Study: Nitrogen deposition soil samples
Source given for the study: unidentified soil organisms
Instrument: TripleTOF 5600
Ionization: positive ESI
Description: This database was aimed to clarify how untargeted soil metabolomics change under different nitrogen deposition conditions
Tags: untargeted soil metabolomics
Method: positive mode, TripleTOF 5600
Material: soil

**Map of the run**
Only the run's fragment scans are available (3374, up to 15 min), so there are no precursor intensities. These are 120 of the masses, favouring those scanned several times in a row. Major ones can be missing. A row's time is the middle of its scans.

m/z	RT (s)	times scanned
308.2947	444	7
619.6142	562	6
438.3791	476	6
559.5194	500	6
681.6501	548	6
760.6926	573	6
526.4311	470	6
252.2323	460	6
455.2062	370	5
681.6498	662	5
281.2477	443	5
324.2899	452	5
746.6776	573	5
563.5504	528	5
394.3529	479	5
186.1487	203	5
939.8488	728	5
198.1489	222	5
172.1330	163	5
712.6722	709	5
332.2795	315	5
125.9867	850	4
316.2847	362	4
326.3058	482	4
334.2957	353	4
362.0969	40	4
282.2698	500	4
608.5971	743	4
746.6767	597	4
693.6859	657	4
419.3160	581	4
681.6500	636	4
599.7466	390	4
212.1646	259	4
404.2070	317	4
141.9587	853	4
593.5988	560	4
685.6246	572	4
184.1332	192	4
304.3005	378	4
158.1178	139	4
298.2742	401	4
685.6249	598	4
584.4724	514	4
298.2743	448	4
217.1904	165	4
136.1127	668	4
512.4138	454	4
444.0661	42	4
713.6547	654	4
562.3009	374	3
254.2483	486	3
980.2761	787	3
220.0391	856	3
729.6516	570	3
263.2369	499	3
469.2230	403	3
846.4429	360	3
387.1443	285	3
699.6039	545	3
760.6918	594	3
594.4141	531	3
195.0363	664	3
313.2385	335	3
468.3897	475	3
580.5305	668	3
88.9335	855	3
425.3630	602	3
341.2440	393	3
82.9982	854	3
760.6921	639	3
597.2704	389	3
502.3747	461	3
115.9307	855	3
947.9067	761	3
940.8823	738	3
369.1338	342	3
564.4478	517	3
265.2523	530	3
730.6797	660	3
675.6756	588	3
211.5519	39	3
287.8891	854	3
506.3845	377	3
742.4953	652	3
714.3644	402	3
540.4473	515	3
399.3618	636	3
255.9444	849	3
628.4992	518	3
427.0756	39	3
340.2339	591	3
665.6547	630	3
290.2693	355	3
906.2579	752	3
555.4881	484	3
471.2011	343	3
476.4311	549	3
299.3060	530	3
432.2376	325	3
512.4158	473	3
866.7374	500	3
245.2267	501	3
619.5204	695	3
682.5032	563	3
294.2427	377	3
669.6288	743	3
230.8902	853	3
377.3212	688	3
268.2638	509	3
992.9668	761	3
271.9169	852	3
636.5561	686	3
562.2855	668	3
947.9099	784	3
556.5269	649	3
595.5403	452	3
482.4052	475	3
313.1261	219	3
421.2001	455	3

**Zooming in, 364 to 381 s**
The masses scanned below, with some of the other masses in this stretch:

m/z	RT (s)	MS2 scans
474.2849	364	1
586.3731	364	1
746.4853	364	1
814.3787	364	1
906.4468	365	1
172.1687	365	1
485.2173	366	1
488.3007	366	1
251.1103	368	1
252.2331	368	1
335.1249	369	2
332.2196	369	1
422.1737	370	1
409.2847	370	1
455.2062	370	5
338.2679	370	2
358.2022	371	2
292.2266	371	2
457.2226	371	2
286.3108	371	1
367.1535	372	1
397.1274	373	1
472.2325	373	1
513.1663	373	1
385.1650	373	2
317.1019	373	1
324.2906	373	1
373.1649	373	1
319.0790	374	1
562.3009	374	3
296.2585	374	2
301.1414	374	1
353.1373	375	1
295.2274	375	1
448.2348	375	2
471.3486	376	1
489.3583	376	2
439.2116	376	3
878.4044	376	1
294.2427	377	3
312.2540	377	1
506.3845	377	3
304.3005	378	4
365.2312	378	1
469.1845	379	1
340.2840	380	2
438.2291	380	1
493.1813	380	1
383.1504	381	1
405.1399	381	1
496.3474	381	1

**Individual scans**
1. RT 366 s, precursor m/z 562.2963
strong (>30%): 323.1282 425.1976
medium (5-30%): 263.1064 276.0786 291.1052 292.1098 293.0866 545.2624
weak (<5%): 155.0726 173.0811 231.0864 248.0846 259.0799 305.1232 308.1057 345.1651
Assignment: Best ion formula, uncertain: C30H44NO9+. Much of the strong signal is not assigned to this ion.

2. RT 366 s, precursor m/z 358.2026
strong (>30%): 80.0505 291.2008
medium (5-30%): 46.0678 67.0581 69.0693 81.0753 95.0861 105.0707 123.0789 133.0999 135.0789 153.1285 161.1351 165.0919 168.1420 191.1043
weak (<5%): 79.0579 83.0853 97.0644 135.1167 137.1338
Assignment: Best ion formula, uncertain: C21H28NO4+. This scan alone may not settle the call. Confidence 0.76.
Fragment ions:
69.0693 C5H9+
80.0505 C5H6N+
95.0861 C7H11+
97.0644 C6H9O+
105.0707 C8H9+
133.0999 C10H13+
135.0789 C9H11O+
135.1167 C10H15+
137.1338 C10H17+
153.1285 C10H17O+
165.0919 C10H13O2+

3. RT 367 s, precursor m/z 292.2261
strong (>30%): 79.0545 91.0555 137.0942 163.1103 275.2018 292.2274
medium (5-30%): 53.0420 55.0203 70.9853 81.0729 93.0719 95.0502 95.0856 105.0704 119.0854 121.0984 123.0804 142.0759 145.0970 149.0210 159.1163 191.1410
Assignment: Best ion formula, uncertain: C18H30NO2+. Confidence 0.89.
Fragment ions:
79.0545 C6H7+
91.0555 C7H7+
95.0502 C6H7O+
95.0856 C7H11+
105.0704 C8H9+
119.0854 C9H11+
123.0804 C8H11O+
159.1163 C12H15+
163.1103 C11H15O+
275.2018 C18H27O2+ (NH3 lost)
292.2274 C18H30NO2+ (precursor)

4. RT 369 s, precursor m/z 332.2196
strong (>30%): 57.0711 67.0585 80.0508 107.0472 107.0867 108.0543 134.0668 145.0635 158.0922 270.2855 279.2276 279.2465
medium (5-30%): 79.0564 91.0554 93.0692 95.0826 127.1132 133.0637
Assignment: Fragments with one fitting formula: 127.1132 C8H15O+, 107.0867 C8H11+, 80.0508 C5H6N+, 57.0711 C4H9+.

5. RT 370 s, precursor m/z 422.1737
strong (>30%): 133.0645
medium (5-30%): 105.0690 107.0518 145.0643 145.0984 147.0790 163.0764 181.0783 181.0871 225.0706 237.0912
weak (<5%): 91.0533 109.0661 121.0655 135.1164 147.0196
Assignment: Tentative formulas, best first: C20H28N3O5S+ 0.21.

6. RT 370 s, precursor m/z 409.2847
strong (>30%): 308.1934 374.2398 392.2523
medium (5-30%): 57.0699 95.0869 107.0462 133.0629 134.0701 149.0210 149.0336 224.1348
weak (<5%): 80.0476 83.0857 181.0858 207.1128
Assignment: Best ion formula, uncertain: C21H37N4O4+. Confidence 0.89.
Fragment ions:
57.0699 C4H9+
95.0869 C7H11+
107.0462 C2H7N2O3+
134.0701 C7H8N3+
149.0336 C7H5N2O2+
392.2523 C21H34N3O4+ (NH3 lost)
Possible structures for C21H33N3O4 [M+NH4]+ (probability):
0.17 CC(C)(C)C(=O)Nc1cc(NC(=O)C(C)(C)C)c(O)c(NC(=O)C(C)(C)C)c1 (in silico)
0.83 other

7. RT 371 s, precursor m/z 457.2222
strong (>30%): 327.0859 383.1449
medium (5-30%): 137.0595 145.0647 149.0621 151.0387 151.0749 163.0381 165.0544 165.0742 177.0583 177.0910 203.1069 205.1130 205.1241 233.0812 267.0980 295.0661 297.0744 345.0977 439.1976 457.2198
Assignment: Tentative formulas, best first: C19H38O10P+ 0.24.

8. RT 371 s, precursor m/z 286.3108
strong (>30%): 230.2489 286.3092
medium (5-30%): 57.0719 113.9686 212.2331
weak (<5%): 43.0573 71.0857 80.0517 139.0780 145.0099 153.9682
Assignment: Losses from the precursor: C4H8 to 230.2489. Tentative formulas, best first: C18H40NO+ 0.16.

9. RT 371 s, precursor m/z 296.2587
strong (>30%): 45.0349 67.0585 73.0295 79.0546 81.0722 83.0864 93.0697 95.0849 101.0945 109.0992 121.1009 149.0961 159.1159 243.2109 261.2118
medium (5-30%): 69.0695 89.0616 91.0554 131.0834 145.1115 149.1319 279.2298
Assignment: Best ion formula, uncertain: C18H34NO2+. Confidence 0.86.
Fragment ions:
45.0349 C2H5O+
69.0695 C5H9+
73.0295 C3H5O2+
79.0546 C6H7+
83.0864 C6H11+
91.0554 C7H7+
93.0697 C7H9+
95.0849 C7H11+
121.1009 C9H13+
149.0961 C10H13O+
149.1319 C11H17+
159.1159 C12H15+
243.2109 C18H27+ (2 H2O + NH3 lost)
279.2298 C18H31O2+ (NH3 lost)

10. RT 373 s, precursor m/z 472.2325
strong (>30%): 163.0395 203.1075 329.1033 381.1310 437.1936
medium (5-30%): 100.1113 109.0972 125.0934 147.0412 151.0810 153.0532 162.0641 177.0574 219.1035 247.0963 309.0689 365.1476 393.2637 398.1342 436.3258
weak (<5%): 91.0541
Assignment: Best ion formula, uncertain: C26H34NO7+. This ion alone may not settle the call. Confidence 0.74.
Fragment ions:
153.0532 C8H9O3+
163.0395 C9H7O3+
203.1075 C13H15O2+
219.1035 C13H15O3+
247.0963 C14H15O4+
329.1033 C18H17O6+
437.1936 C26H29O6+ (H2O + NH3 lost)

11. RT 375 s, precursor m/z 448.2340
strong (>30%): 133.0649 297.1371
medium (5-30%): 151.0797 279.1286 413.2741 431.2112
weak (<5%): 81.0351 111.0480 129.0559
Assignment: The ion is C24H34NO7+. Confidence 0.98.
Fragment ions:
129.0559 C6H9O3+
133.0649 C9H9O+

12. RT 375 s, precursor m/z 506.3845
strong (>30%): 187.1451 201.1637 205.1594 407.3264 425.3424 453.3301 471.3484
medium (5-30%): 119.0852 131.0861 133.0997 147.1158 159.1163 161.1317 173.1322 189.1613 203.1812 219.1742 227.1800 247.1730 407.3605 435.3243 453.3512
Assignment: Likely euscaphic acid, CC1CCC2(C(=O)O)CCC3(C)C(=CCC4C5(C)CC(O)C(O)C(C)(C)C5CCC43C)C2C1(C)O or a close isomer (C30H48O5, [M+NH4]+). Confidence 0.74.
Fragment ions:
119.0852 C9H11+
131.0861 C10H11+
133.0997 C10H13+
147.1158 C11H15+
159.1163 C12H15+
161.1317 C12H17+
173.1322 C13H17+
201.1637 C15H21+
203.1812 C15H23+
205.1594 C14H21O+
219.1742 C15H23O+
227.1800 C17H23+
425.3424 C29H45O2+
435.3243 C30H43O2+
471.3484 C30H47O4+ (H2O + NH3 lost)
Possible structures for C30H48O5 [M+NH4]+ (probability):
0.09 euscaphic acid, CC1CCC2(C(=O)O)CCC3(C)C(=CCC4C5(C)CC(O)C(O)C(C)(C)C5CCC43C)C2C1(C)O
0.05 arjunic acid, CC1(C)CCC2(C(=O)O)CCC3(C)C(=CCC4C5(C)CC(O)C(O)C(C)(C)C5CCC43C)C2C1O
0.86 other

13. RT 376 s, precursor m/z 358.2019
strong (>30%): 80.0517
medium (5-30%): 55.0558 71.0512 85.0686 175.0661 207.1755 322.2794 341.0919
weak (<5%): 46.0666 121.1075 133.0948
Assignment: Best ion formula, uncertain: C21H28NO4+. Much of the strong signal is not assigned to this ion.

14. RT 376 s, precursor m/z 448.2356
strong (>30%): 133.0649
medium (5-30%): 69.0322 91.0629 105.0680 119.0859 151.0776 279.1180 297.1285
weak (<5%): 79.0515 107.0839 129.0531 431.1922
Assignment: Likely formula C24H30O7 ([M+NH4]+, ion C24H34NO7+). Confidence 0.88.
Fragment ions:
69.0322 C4H5O+
119.0859 C9H11+
133.0649 C9H9O+

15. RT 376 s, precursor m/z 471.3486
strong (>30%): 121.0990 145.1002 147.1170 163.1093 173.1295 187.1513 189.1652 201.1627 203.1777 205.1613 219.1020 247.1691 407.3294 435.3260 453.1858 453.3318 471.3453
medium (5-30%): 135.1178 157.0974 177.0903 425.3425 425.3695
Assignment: Comes out with scan 12, and together they fit one molecule, C30H48O5, as [M+NH4]+ there and [M+H-H2O]+ here. That would make the ion C30H47O4+.
Fragment ions:
135.1178 C10H15+
145.1002 C11H13+
147.1170 C11H15+
177.0903 C11H13O2+
189.1652 C14H21+
201.1627 C15H21+
203.1777 C15H23+
219.1020 C13H15O3+
247.1691 C16H23O2+
407.3294 C29H43O+ (CH2O2 + H2O lost)
425.3425 C29H45O2+ (CH2O2 lost)
435.3260 C30H43O2+ (2 H2O lost)
471.3453 C30H47O4+ (precursor)
Possible structures (probability):
0.14 euscaphic acid, CC1CCC2(C(=O)O)CCC3(C)C(=CCC4C5(C)CC(O)C(O)C(C)(C)C5CCC43C)C2C1(C)O as [M+H-H2O]+
0.03 Lup-20(29)-en-28-oic acid, 2,3-dihydroxy-, C=C(C)C1CCC2(C(=O)O)CCC3(C)C(=CCC4C5(C)CC(O)C(O)C(C)(C)C5CCC43C)C12 as [M+H]+
0.83 other

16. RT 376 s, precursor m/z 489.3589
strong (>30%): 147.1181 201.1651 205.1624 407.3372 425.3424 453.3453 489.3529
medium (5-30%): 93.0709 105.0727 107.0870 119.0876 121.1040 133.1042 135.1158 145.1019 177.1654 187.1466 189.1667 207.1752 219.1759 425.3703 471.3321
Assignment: Appears at about the same time as scan 12, and together they fit one molecule, C30H48O5, as [M+NH4]+ there and [M+H]+ here. The ion is then C30H49O5+.

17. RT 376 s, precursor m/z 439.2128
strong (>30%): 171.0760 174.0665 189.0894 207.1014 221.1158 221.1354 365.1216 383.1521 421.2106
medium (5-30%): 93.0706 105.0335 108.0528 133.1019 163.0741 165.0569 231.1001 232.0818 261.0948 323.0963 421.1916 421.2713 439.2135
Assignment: Best ion formula, uncertain: C26H31O6+. Confidence 0.57.
Fragment ions:
93.0706 C7H9+
105.0335 C7H5O+
133.1019 C10H13+
163.0741 C10H11O2+
189.0894 C12H13O2+
207.1014 C12H15O3+
221.1158 C13H17O3+
231.1001 C14H15O3+
383.1521 C22H23O6+ (C4H8 lost)
439.2135 C26H31O6+ (precursor)
Possible structures for C26H30O6 [M+H]+ (probability):
0.10 COc1c(CC=C(C)C)c(O)cc2c1CC(C1=CC(=O)C(=O)C(CC=C(C)C)=C1O)CO2
0.90 other

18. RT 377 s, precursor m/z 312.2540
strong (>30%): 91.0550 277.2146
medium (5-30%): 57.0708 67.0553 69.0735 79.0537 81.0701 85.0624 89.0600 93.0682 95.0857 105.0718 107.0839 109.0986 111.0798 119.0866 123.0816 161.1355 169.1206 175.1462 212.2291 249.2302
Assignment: Best ion formula, uncertain: C18H34NO3+. Confidence 0.82.
Fragment ions:
57.0708 C4H9+
67.0553 C5H7+
79.0537 C6H7+
81.0701 C6H9+
91.0550 C7H7+
95.0857 C7H11+
111.0798 C7H11O+
119.0866 C9H11+
123.0816 C8H11O+
277.2146 C18H29O2+ (H2O + NH3 lost)

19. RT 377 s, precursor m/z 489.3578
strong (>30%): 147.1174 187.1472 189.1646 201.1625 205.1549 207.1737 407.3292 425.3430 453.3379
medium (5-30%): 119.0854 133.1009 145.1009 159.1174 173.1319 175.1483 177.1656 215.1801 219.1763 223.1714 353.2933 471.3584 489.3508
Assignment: Elutes with scan 12, and the two masses fit one molecule, C30H48O5, as [M+NH4]+ there and [M+H]+ here. [M+H]+ of C30H48O5. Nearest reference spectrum euscaphic acid, CC1CCC2(C(=O)O)CCC3(C)C(=CCC4C5(C)CC(O)C(O)C(C)(C)C5CCC43C)C2C1(C)O; the fit is partial, so an isomer is as likely. Ambiguous: arjunic acid (CC1(C)CCC2(C(=O)O)CCC3(C)C(=CCC4C5(C)CC(O)C(O)C(C)(C)C5CCC43C)C2C1O) fits too.
Fragment ions:
119.0854 C9H11+
133.1009 C10H13+
145.1009 C11H13+
147.1174 C11H15+
159.1174 C12H15+
173.1319 C13H17+
175.1483 C13H19+
177.1656 C13H21+
187.1472 C14H19+
189.1646 C14H21+
201.1625 C15H21+
207.1737 C14H23O+
219.1763 C15H23O+
407.3292 C29H43O+
425.3430 C29H45O2+ (CH2O2 + H2O lost)
453.3379 C30H45O3+ (2 H2O lost)

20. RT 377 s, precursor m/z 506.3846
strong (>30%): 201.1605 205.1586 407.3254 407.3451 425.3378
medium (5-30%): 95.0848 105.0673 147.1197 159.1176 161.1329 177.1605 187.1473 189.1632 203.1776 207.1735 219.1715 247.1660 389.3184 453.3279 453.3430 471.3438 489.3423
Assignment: Likely euscaphic acid, CC1CCC2(C(=O)O)CCC3(C)C(=CCC4C5(C)CC(O)C(O)C(C)(C)C5CCC43C)C2C1(C)O or a close isomer (C30H48O5, [M+NH4]+). Confidence 0.71. Class: Prenol lipids. This scan alone may not settle the call.
Fragment ions:
95.0848 C7H11+
159.1176 C12H15+
161.1329 C12H17+
187.1473 C14H19+
189.1632 C14H21+
203.1776 C15H23+
205.1586 C14H21O+
207.1735 C14H23O+
389.3184 C29H41+
425.3378 C29H45O2+
471.3438 C30H47O4+ (H2O + NH3 lost)
Possible structures for C30H48O5 [M+NH4]+ (probability):
0.08 euscaphic acid, CC1CCC2(C(=O)O)CCC3(C)C(=CCC4C5(C)CC(O)C(O)C(C)(C)C5CCC43C)C2C1(C)O
0.04 arjunic acid, CC1(C)CCC2(C(=O)O)CCC3(C)C(=CCC4C5(C)CC(O)C(O)C(C)(C)C5CCC43C)C2C1O
0.88 other

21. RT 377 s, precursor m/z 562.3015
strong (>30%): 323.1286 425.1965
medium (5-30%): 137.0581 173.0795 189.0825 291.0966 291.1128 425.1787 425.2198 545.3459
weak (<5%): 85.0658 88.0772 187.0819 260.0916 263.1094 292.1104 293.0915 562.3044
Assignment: Best ion formula, uncertain: C30H44NO9+. Much of the strong signal is not assigned to this ion.

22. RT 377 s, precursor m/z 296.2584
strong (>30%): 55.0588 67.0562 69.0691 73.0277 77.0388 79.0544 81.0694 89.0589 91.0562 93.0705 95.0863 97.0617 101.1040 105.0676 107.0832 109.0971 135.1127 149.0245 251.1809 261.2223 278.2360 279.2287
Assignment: Best ion formula, uncertain: C18H34NO2+.

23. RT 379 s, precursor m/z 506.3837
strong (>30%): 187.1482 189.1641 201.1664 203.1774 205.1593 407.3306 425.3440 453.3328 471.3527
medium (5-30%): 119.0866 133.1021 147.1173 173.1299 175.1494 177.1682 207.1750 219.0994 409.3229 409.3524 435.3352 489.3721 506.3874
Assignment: The ion is C30H52NO5+. Confidence 1.00. Class: Prenol lipids.
Fragment ions:
119.0866 C9H11+
133.1021 C10H13+
147.1173 C11H15+
175.1494 C13H19+
187.1482 C14H19+
189.1641 C14H21+
205.1593 C14H21O+
207.1750 C14H23O+
407.3306 C29H43O+
425.3440 C29H45O2+
453.3328 C30H45O3+ (2 H2O + NH3 lost)
506.3874 C30H52NO5+ (precursor)

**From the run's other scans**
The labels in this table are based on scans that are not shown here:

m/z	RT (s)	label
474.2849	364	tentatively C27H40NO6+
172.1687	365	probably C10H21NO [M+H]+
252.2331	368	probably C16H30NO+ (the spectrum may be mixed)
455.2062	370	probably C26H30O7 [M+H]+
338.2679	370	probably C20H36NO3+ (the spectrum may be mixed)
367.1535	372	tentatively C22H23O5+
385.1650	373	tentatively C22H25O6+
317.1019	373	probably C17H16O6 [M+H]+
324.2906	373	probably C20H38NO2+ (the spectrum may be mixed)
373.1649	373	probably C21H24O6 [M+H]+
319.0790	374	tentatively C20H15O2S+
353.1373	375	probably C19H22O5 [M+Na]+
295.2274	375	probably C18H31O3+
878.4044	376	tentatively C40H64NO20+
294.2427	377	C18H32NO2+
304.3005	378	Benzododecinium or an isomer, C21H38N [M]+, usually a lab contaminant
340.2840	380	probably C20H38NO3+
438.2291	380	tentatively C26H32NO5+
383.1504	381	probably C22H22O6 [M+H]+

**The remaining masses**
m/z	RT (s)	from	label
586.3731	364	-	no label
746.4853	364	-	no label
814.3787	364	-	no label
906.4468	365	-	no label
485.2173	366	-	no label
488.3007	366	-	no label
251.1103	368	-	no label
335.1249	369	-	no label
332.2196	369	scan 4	no label
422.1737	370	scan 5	no label
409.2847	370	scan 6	tentatively C21H37N4O4+
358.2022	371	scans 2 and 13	tentatively C21H28NO4+
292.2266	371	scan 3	tentatively C18H30NO2+
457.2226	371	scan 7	no label
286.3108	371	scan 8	no label
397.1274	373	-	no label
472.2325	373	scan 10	tentatively C26H34NO7+
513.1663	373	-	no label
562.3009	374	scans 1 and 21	tentatively C30H44NO9+ (the spectrum may be mixed)
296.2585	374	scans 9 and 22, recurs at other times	tentatively C18H34NO2+ (perhaps background, or a peak's tail)
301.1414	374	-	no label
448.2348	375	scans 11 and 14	probably C24H30O7 [M+NH4]+
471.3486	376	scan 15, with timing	probably [M+H-H2O]+ of the molecule that gives 506.3845 (likely euscaphic acid or an isomer)
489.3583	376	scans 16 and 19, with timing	probably [M+H]+ of the molecule that gives 506.3845 (likely euscaphic acid or an isomer)
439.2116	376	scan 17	tentatively C26H31O6+
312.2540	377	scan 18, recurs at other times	tentatively C18H34NO3+ (perhaps background, or a peak's tail)
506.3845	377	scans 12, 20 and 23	likely euscaphic acid or an isomer, C30H48O5 [M+NH4]+
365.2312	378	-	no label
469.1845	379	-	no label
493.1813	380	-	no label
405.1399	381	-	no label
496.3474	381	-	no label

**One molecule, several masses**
- At 377 s, 3 masses probably come from one molecule, likely euscaphic acid or an isomer (C30H48O5): 506.3845 [M+NH4]+, 489.3583 [M+H]+ and 471.3486 [M+H-H2O]+.